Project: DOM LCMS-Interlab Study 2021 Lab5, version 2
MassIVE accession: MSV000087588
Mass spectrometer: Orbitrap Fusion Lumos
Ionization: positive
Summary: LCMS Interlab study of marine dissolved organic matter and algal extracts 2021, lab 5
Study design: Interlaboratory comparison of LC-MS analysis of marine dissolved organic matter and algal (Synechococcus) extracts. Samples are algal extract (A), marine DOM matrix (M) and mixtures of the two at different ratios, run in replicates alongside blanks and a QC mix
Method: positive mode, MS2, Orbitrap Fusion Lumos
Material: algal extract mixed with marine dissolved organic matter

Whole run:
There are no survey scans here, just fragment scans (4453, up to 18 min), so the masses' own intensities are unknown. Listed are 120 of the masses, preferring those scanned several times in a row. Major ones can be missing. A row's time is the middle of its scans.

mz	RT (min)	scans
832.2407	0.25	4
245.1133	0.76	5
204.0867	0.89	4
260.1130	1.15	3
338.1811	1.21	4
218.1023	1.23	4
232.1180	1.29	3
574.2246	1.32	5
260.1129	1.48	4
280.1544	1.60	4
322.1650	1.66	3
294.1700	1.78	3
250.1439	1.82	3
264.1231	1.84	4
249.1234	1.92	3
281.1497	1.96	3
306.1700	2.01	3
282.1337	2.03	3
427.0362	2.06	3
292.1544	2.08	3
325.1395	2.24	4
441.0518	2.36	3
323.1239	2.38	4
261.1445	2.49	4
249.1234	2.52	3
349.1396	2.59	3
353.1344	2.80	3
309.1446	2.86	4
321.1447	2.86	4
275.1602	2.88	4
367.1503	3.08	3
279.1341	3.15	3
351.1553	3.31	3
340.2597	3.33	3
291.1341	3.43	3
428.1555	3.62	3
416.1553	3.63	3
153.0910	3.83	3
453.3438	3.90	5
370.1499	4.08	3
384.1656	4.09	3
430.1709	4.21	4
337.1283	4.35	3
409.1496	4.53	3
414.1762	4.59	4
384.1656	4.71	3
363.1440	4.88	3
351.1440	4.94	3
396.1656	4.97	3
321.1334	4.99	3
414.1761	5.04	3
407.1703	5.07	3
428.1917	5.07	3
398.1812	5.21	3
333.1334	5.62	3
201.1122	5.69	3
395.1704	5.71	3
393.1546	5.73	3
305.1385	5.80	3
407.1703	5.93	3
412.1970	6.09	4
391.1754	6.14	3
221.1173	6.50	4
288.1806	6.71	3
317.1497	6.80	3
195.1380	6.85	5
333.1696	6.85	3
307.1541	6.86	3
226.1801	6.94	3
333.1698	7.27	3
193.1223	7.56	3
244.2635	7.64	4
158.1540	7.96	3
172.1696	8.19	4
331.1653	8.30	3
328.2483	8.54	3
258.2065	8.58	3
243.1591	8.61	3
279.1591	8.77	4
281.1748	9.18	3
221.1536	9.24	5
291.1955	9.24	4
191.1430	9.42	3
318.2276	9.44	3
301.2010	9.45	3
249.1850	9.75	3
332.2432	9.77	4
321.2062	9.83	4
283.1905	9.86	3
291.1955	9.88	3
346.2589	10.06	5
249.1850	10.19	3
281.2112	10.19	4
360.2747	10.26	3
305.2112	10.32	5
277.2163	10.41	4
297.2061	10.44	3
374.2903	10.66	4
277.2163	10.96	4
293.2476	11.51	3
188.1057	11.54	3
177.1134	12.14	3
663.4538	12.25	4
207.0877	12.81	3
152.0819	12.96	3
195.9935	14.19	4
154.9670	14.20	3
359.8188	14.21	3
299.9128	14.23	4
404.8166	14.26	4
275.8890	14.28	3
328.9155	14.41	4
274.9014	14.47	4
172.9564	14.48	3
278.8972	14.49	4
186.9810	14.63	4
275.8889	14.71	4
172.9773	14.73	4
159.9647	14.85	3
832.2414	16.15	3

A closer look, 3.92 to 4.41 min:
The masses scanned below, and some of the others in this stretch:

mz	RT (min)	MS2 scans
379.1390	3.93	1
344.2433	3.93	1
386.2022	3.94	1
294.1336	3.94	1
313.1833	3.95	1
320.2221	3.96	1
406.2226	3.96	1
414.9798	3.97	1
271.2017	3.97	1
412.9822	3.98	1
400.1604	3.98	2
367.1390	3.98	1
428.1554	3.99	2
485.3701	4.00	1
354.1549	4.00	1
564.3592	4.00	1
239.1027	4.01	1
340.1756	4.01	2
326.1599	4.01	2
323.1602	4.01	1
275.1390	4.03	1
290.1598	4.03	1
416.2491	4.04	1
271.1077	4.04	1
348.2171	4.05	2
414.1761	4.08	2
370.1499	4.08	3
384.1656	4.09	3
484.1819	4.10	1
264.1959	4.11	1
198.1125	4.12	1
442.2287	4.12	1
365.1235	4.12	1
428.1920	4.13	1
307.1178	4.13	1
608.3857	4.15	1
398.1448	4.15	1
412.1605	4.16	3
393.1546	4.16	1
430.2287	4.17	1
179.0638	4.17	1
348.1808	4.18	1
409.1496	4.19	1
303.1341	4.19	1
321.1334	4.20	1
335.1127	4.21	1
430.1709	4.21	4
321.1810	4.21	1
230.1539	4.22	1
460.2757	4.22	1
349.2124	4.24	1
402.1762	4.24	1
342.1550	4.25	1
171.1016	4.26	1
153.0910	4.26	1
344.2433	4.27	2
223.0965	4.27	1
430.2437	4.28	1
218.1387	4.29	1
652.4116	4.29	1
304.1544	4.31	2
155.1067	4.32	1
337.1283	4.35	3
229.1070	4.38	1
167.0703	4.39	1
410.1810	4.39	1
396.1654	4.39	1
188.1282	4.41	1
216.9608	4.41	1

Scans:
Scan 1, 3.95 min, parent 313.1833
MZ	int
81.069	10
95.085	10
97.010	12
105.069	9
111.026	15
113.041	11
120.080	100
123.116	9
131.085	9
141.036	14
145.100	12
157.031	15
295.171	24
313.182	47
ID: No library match. No confident formula. Neutral losses: H2O to 295.171. Small ions: 123.116 C9H15+, 105.069 C8H9+, 95.085 C7H11+, 81.069 C6H9+.

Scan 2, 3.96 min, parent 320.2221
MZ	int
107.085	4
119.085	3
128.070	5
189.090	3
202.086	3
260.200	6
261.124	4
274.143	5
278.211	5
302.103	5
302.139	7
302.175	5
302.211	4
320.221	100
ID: Best ion formula, uncertain: C19H30NO3+.
Peak assignments:
  320.221 = C19H30NO3+ precursor
  302.211 = C19H28NO2+ (loss of H2O)
  278.211 = C17H28NO2+ (loss of C2H2O)
  260.200 = C17H26NO+ (loss of C2H4O2)
  189.090 = C12H13O2+
  128.070 = C6H10NO2+
  119.085 = C9H11+
  107.085 = C8H11+

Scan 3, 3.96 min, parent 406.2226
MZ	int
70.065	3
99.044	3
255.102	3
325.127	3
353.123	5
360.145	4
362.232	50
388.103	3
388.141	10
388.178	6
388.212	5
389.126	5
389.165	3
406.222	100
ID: Ion C22H32NO6+, likely [M+H]+ of C22H31NO6; structure open.
Peak assignments:
  406.222 = C22H32NO6+ precursor
  388.212 = C22H30NO5+ (loss of H2O)
  362.232 = C21H32NO4+ (loss of CO2)
  99.044 = C5H7O2+
  70.065 = C4H8N+

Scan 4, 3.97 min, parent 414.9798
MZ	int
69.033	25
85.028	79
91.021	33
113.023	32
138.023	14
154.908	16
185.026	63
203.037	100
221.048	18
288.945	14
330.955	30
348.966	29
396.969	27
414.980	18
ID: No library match. No confident formula. Neutral losses: H2O to 396.969. Small ions: 113.023 C5H5O3+, 85.028 C4H5O2+, 69.033 C4H5O+.

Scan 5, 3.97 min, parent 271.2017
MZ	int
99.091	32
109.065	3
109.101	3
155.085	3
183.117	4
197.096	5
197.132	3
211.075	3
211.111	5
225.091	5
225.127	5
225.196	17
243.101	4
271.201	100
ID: Ion C14H27N2O3+, likely [M+H]+ of C14H26N2O3; structure open. A better scan would help confirm this.
Peak assignments:
  271.201 = C14H27N2O3+ precursor
  225.196 = C13H25N2O+ (loss of CH2O2)
  109.101 = C8H13+
  109.065 = C7H9O+
  99.091 = C5H11N2+

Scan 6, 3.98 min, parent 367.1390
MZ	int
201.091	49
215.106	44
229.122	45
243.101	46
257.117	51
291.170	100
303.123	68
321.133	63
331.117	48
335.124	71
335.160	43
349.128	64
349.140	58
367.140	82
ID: Ion C18H23O8+, likely [M+H]+ of C18H22O8; structure open.
Peak assignments:
  367.140 = C18H23O8+ precursor
  349.128 = C18H21O7+ (loss of H2O)
  331.117 = C18H19O6+ (loss of 2 H2O)
  321.133 = C17H21O6+ (loss of CH2O2)
  303.123 = C17H19O5+ (loss of CH2O2 + H2O)
  257.117 = C16H17O3+
  243.101 = C15H15O3+
  229.122 = C15H17O2+
  215.106 = C14H15O2+
  201.091 = C13H13O2+
Ranked candidates for C18H22O8 [M+H]+:
  7% CC(O)C1OC(=O)CC2=C1C(O)C1OC(=O)C3(C)C(O)C4OC4C2(C)C13
  3% CC(O)c1oc(=O)cc2c1CC1OC(=O)C3(C)C(O)C(O)C(O)C2(C)C13 (in silico)
  90% none of these

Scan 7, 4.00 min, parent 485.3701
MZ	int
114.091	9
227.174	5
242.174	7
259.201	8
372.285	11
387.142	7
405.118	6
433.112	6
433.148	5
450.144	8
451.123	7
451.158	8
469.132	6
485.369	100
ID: Ion C25H49N4O5+, likely [M+H]+ of C25H48N4O5; structure open.

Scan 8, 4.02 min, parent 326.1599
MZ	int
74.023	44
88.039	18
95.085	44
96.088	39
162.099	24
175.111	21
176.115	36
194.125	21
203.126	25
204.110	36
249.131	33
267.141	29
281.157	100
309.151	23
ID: Best ion formula, uncertain: C16H24NO6+. Much of the strong signal is not assigned to this ion.

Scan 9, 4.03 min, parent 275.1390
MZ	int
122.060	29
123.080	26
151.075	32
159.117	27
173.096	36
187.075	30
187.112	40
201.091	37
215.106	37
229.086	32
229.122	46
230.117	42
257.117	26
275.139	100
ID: Best ion formula, uncertain: C15H19N2O3+.
Peak assignments:
  275.139 = C15H19N2O3+ precursor
  230.117 = C14H16NO2+ (loss of CH3NO)
  229.086 = C14H13O3+ (loss of CH6N2)
  215.106 = C14H15O2+ (loss of CH4N2O)
  201.091 = C13H13O2+ (loss of C2H6N2O)
  187.112 = C13H15O+ (loss of C2H4N2O2)
  187.075 = C12H11O2+ (loss of C3H8N2O)
  173.096 = C12H13O+
  159.117 = C12H15+
  151.075 = C9H11O2+
  123.080 = C8H11O+
  122.060 = C7H8NO+

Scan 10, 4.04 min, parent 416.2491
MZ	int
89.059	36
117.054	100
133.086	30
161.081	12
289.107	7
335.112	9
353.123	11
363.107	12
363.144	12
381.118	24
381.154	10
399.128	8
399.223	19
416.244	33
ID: Tentatively COC(=O)COCCOCCOCCOCCOCCOCCOCCO or a related isomer (C17H34O10, [M+NH4]+). Class: Carboxylic acids and derivatives.
Peak assignments:
  416.244 = C17H38NO10+ precursor
  399.223 = C17H35O10+ (loss of NH3)
  161.081 = C7H13O4+
  133.086 = C6H13O3+
  117.054 = C5H9O3+
  89.059 = C4H9O2+
Ranked candidates for C17H34O10 [M+NH4]+:
  38% COC(=O)COCCOCCOCCOCCOCCOCCOCCO
  62% none of these

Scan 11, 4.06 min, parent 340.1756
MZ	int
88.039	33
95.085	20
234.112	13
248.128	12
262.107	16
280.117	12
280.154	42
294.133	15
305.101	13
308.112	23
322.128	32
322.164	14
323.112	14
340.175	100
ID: The ion is C17H26NO6+. A better scan would help confirm this.
Peak assignments:
  340.175 = C17H26NO6+ precursor
  322.164 = C17H24NO5+ (loss of H2O)
  294.133 = C15H20NO5+ (loss of C2H6O)
  280.154 = C15H22NO4+ (loss of C2H4O2)
  280.117 = C14H18NO5+ (loss of C3H8O)
  262.107 = C14H16NO4+
  248.128 = C14H18NO3+ (loss of C3H8O3)
  234.112 = C13H16NO3+
  95.085 = C7H11+
  88.039 = C3H6NO2+

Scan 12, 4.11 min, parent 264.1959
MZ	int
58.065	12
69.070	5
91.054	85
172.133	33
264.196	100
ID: Ion C16H26NO2+, likely [M]+ of C16H26NO2; structure open.
Peak assignments:
  264.196 = C16H26NO2+ precursor
  172.133 = C9H18NO2+ (loss of C7H8)
  91.054 = C7H7+
  69.070 = C5H9+
  58.065 = C3H8N+
Ranked candidates:
  21% COC(=O)CCCCC[N+](C)(C)Cc1ccccc1 as [M]+ (in silico)
  9% methyl 6-[benzyl(ethyl)amino]hexanoate, CCN(CCCCCC(=O)OC)Cc1ccccc1 as [M+H]+
  70% none of these

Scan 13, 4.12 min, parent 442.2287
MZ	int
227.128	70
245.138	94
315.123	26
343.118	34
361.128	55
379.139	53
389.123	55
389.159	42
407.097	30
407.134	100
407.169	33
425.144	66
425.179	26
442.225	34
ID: The ion is C18H36NO11+. A better scan would help confirm this. Much of the strong signal is not assigned to this ion.

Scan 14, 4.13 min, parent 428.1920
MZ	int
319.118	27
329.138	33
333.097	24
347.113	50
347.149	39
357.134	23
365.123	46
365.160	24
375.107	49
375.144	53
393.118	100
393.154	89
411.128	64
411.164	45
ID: Ion C20H30NO9+, likely [M+NH4]+ of C20H26O9; structure open.
Peak assignments:
  411.164 = C20H27O9+ (loss of NH3)
  393.154 = C20H25O8+ (loss of H2O + NH3)
  375.144 = C20H23O7+ (loss of 2 H2O + NH3)
  365.160 = C19H25O7+ (loss of CH5NO2)
  365.123 = C18H21O8+
  357.134 = C20H21O6+
  347.149 = C19H23O6+
  347.113 = C18H19O7+
  333.097 = C17H17O7+
  329.138 = C19H21O5+
  319.118 = C17H19O6+

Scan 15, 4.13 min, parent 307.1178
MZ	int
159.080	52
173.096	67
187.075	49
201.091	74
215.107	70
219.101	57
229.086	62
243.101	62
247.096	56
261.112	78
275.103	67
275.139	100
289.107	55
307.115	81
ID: Ion C16H19O6+, likely [M+H]+ of C16H18O6; structure open.
Peak assignments:
  307.115 = C16H19O6+ precursor
  289.107 = C16H17O5+ (loss of H2O)
  261.112 = C15H17O4+ (loss of CH2O2)
  247.096 = C14H15O4+ (loss of C2H4O2)
  243.101 = C15H15O3+ (loss of CH2O2 + H2O)
  229.086 = C14H13O3+ (loss of C2H6O3)
  219.101 = C13H15O3+ (loss of C3H4O3)
  215.107 = C14H15O2+ (loss of C2H4O4)
  201.091 = C13H13O2+
  187.075 = C12H11O2+
  173.096 = C12H13O+
  159.080 = C11H11O+

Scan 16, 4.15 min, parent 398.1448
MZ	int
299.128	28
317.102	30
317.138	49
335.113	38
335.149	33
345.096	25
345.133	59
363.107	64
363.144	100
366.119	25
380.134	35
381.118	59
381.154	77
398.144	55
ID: The ion is C18H24NO9+.
Peak assignments:
  398.144 = C18H24NO9+ precursor
  381.118 = C18H21O9+ (loss of NH3)
  380.134 = C18H22NO8+ (loss of H2O)
  363.107 = C18H19O8+ (loss of H2O + NH3)
  345.096 = C18H17O7+ (loss of 2 H2O + NH3)
  335.113 = C17H19O7+ (loss of CH5NO2)
  317.102 = C17H17O6+

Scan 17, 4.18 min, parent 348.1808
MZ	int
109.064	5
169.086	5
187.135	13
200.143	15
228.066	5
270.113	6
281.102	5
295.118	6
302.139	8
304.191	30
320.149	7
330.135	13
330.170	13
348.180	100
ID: Best ion formula, uncertain: C19H26NO5+.
Peak assignments:
  348.180 = C19H26NO5+ precursor
  330.170 = C19H24NO4+ (loss of H2O)
  320.149 = C17H22NO5+ (loss of C2H4)
  304.191 = C18H26NO3+ (loss of CO2)
  302.139 = C17H20NO4+ (loss of C2H6O)
  270.113 = C16H16NO3+
  200.143 = C14H18N+
  187.135 = C13H17N+•
  169.086 = C9H13O3+
  109.064 = C7H9O+

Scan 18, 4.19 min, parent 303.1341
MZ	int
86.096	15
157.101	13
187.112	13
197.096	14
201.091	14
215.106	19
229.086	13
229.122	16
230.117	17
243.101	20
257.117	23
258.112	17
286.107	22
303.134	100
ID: Best ion formula, uncertain: C16H19N2O4+. A better scan would help confirm this.
Peak assignments:
  303.134 = C16H19N2O4+ precursor
  286.107 = C16H16NO4+ (loss of NH3)
  258.112 = C15H16NO3+ (loss of CH3NO)
  243.101 = C15H15O3+ (loss of CH4N2O)
  230.117 = C14H16NO2+ (loss of C2H3NO2)
  229.122 = C15H17O2+ (loss of CH2N2O2)
  229.086 = C14H13O3+ (loss of C2H6N2O)
  215.106 = C14H15O2+ (loss of C2H4N2O2)
  201.091 = C13H13O2+
  197.096 = C14H13O+
  187.112 = C13H15O+
  157.101 = C12H13+
  86.096 = C5H12N+

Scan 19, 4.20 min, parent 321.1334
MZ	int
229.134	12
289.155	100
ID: Ion C17H21O6+, likely [M+H]+ of C17H20O6; structure open. Much of the strong signal is not assigned to this ion.

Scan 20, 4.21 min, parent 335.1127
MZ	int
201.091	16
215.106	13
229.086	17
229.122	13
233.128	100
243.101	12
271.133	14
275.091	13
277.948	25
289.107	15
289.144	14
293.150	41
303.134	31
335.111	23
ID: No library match. No confident formula. Neutral losses: CH2O2 to 289.107, C2H4O2 to 275.091.

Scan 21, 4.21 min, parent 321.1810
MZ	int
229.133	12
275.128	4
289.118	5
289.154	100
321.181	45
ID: Best ion formula, uncertain: C17H25N2O4+. A better scan would help confirm this.
Peak assignments:
  321.181 = C17H25N2O4+ precursor
  289.154 = C16H21N2O3+ (loss of CH4O)
  275.128 = C16H19O4+ (loss of CH6N2)
  229.133 = C14H17N2O+ (loss of C3H8O3)

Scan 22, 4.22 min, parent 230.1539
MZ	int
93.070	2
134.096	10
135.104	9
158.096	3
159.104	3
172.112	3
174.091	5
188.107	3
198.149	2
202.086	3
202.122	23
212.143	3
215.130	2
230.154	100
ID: Ion C15H20NO+, likely [M+H]+ of C15H19NO; structure open.
Peak assignments:
  230.154 = C15H20NO+ precursor
  215.130 = C14H17NO+•
  212.143 = C15H18N+ (loss of H2O)
  202.122 = C13H16NO+ (loss of C2H4)
  188.107 = C12H14NO+ (loss of C3H6)
  174.091 = C11H12NO+ (loss of C4H8)
  172.112 = C12H14N+ (loss of C3H6O)
  159.104 = C11H13N+•
  158.096 = C11H12N+ (loss of C4H8O)
  135.104 = C9H13N+•
  134.096 = C9H12N+ (loss of C6H8O)
  93.070 = C7H9+

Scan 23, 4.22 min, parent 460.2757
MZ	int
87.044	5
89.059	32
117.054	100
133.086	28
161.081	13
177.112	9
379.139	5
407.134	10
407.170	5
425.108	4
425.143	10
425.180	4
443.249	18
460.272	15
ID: Ion C19H42NO11+, likely [M+NH4]+ of C19H38O11; structure open.
Peak assignments:
  460.272 = C19H42NO11+ precursor
  443.249 = C19H39O11+ (loss of NH3)
  177.112 = C8H17O4+
  161.081 = C7H13O4+
  133.086 = C6H13O3+
  117.054 = C5H9O3+
  89.059 = C4H9O2+
  87.044 = C4H7O2+
Ranked candidates for C19H38O11 [M+NH4]+:
  23% COC(=O)COCCOCCOCCOCCOCCOCCOCCOCCO
  7% O=C(O)CCOCCOCCOCCOCCOCCOCCOCCOCCO
  70% none of these

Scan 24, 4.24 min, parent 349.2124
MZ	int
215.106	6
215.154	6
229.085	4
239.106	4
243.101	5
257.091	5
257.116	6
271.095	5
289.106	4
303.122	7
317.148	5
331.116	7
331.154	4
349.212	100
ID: Best ion formula, uncertain: C19H29N2O4+. This spectrum alone may not be enough to confirm it.

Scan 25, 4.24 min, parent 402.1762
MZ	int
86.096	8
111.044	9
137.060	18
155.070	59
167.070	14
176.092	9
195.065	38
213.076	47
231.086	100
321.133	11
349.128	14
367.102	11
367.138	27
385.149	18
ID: The ion is C18H28NO9+.
Peak assignments:
  385.149 = C18H25O9+ (loss of NH3)
  367.138 = C18H23O8+ (loss of H2O + NH3)
  349.128 = C18H21O7+ (loss of 2 H2O + NH3)
  321.133 = C17H21O6+
  231.086 = C10H15O6+
  213.076 = C10H13O5+
  195.065 = C10H11O4+
  176.092 = C7H14NO4+
  167.070 = C9H11O3+
  155.070 = C8H11O3+
  137.060 = C8H9O2+
  111.044 = C6H7O2+

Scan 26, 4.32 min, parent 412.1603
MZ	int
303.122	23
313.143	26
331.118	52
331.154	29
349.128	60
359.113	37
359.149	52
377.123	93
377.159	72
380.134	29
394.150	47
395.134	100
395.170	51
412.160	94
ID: The ion is C19H26NO9+.
Peak assignments:
  412.160 = C19H26NO9+ precursor
  395.134 = C19H23O9+ (loss of NH3)
  380.134 = C18H22NO8+ (loss of CH4O)
  377.123 = C19H21O8+ (loss of H2O + NH3)
  359.113 = C19H19O7+ (loss of 2 H2O + NH3)
  349.128 = C18H21O7+ (loss of CH5NO2)
  331.118 = C18H19O6+
  303.122 = C17H19O5+

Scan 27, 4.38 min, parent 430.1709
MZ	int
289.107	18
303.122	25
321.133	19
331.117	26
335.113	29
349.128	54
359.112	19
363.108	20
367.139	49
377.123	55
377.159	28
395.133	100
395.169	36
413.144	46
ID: Ion C19H28NO10+, likely [M+NH4]+ of C19H24O10; structure open.
Peak assignments:
  413.144 = C19H25O10+ (loss of NH3)
  395.133 = C19H23O9+ (loss of H2O + NH3)
  377.123 = C19H21O8+ (loss of 2 H2O + NH3)
  367.139 = C18H23O8+ (loss of CH5NO2)
  363.108 = C18H19O8+
  359.112 = C19H19O7+
  349.128 = C18H21O7+
  335.113 = C17H19O7+
  331.117 = C18H19O6+
  321.133 = C17H21O6+
  303.122 = C17H19O5+
  289.107 = C16H17O5+

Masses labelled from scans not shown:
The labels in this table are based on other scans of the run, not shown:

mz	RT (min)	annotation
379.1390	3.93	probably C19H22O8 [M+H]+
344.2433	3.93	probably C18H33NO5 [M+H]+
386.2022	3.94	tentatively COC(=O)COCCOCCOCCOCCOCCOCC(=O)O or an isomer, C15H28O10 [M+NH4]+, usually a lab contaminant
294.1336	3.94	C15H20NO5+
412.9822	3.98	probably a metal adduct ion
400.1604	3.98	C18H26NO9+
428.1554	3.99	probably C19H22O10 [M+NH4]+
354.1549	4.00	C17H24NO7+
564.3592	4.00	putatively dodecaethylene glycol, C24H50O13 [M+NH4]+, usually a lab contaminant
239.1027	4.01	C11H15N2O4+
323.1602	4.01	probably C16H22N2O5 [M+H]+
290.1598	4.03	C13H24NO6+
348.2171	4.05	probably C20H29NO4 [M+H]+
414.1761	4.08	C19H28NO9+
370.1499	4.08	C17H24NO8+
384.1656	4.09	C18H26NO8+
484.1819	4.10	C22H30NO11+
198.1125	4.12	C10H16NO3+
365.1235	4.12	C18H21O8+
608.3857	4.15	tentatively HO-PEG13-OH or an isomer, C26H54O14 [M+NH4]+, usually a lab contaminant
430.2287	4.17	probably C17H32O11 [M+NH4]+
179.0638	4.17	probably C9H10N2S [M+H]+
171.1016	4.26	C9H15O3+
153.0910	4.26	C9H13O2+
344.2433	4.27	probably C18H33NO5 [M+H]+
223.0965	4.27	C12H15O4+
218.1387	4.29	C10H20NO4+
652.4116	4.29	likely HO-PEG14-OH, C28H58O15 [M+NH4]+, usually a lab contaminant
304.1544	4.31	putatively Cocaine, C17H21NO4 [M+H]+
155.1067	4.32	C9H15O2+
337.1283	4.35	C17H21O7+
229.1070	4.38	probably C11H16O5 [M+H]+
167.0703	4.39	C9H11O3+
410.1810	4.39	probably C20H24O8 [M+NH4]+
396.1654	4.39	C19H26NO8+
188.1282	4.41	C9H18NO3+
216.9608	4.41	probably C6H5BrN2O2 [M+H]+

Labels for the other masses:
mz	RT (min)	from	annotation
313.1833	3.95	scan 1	unlabelled
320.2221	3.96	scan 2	tentatively C19H30NO3+
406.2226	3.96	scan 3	probably C22H31NO6 [M+H]+
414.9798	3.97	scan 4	unlabelled
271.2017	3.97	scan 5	probably C14H26N2O3 [M+H]+
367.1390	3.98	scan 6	probably C18H22O8 [M+H]+
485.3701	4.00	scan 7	probably C25H48N4O5 [M+H]+
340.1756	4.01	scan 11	probably C17H26NO6+
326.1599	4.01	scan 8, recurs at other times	tentatively C16H24NO6+ (the spectrum may be mixed) (perhaps background, or a peak's tail)
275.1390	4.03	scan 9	tentatively C15H19N2O3+
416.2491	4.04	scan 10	tentatively COC(=O)COCCOCCOCCOCCOCCOCCOCCO or an isomer, C17H34O10 [M+NH4]+, usually a lab contaminant
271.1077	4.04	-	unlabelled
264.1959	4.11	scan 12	probably C16H26NO2 [M]+
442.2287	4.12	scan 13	probably C18H36NO11+ (the spectrum may be mixed)
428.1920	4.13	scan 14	probably C20H26O9 [M+NH4]+
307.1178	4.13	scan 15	probably C16H18O6 [M+H]+
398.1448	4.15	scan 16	C18H24NO9+
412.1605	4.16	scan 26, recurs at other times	C19H26NO9+ (perhaps background, or a peak's tail)
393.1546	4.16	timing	probably [M+H-H2O]+ of the molecule that gives 428.1920 (C20H26O9)
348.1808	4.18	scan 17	tentatively C19H26NO5+
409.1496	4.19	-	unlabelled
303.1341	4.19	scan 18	tentatively C16H19N2O4+
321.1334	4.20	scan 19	probably C17H20O6 [M+H]+ (the spectrum may be mixed)
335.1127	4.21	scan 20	unlabelled
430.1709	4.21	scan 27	probably C19H24O10 [M+NH4]+
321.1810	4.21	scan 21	tentatively C17H25N2O4+
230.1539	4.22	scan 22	probably C15H19NO [M+H]+
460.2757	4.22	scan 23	probably C19H38O11 [M+NH4]+
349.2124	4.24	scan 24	tentatively C19H29N2O4+
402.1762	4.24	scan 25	C18H28NO9+
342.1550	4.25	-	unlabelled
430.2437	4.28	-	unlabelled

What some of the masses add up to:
- At 4.13 min, 2 masses probably come from one molecule, C20H26O9: 428.1920 [M+NH4]+ and 393.1546 [M+H-H2O]+.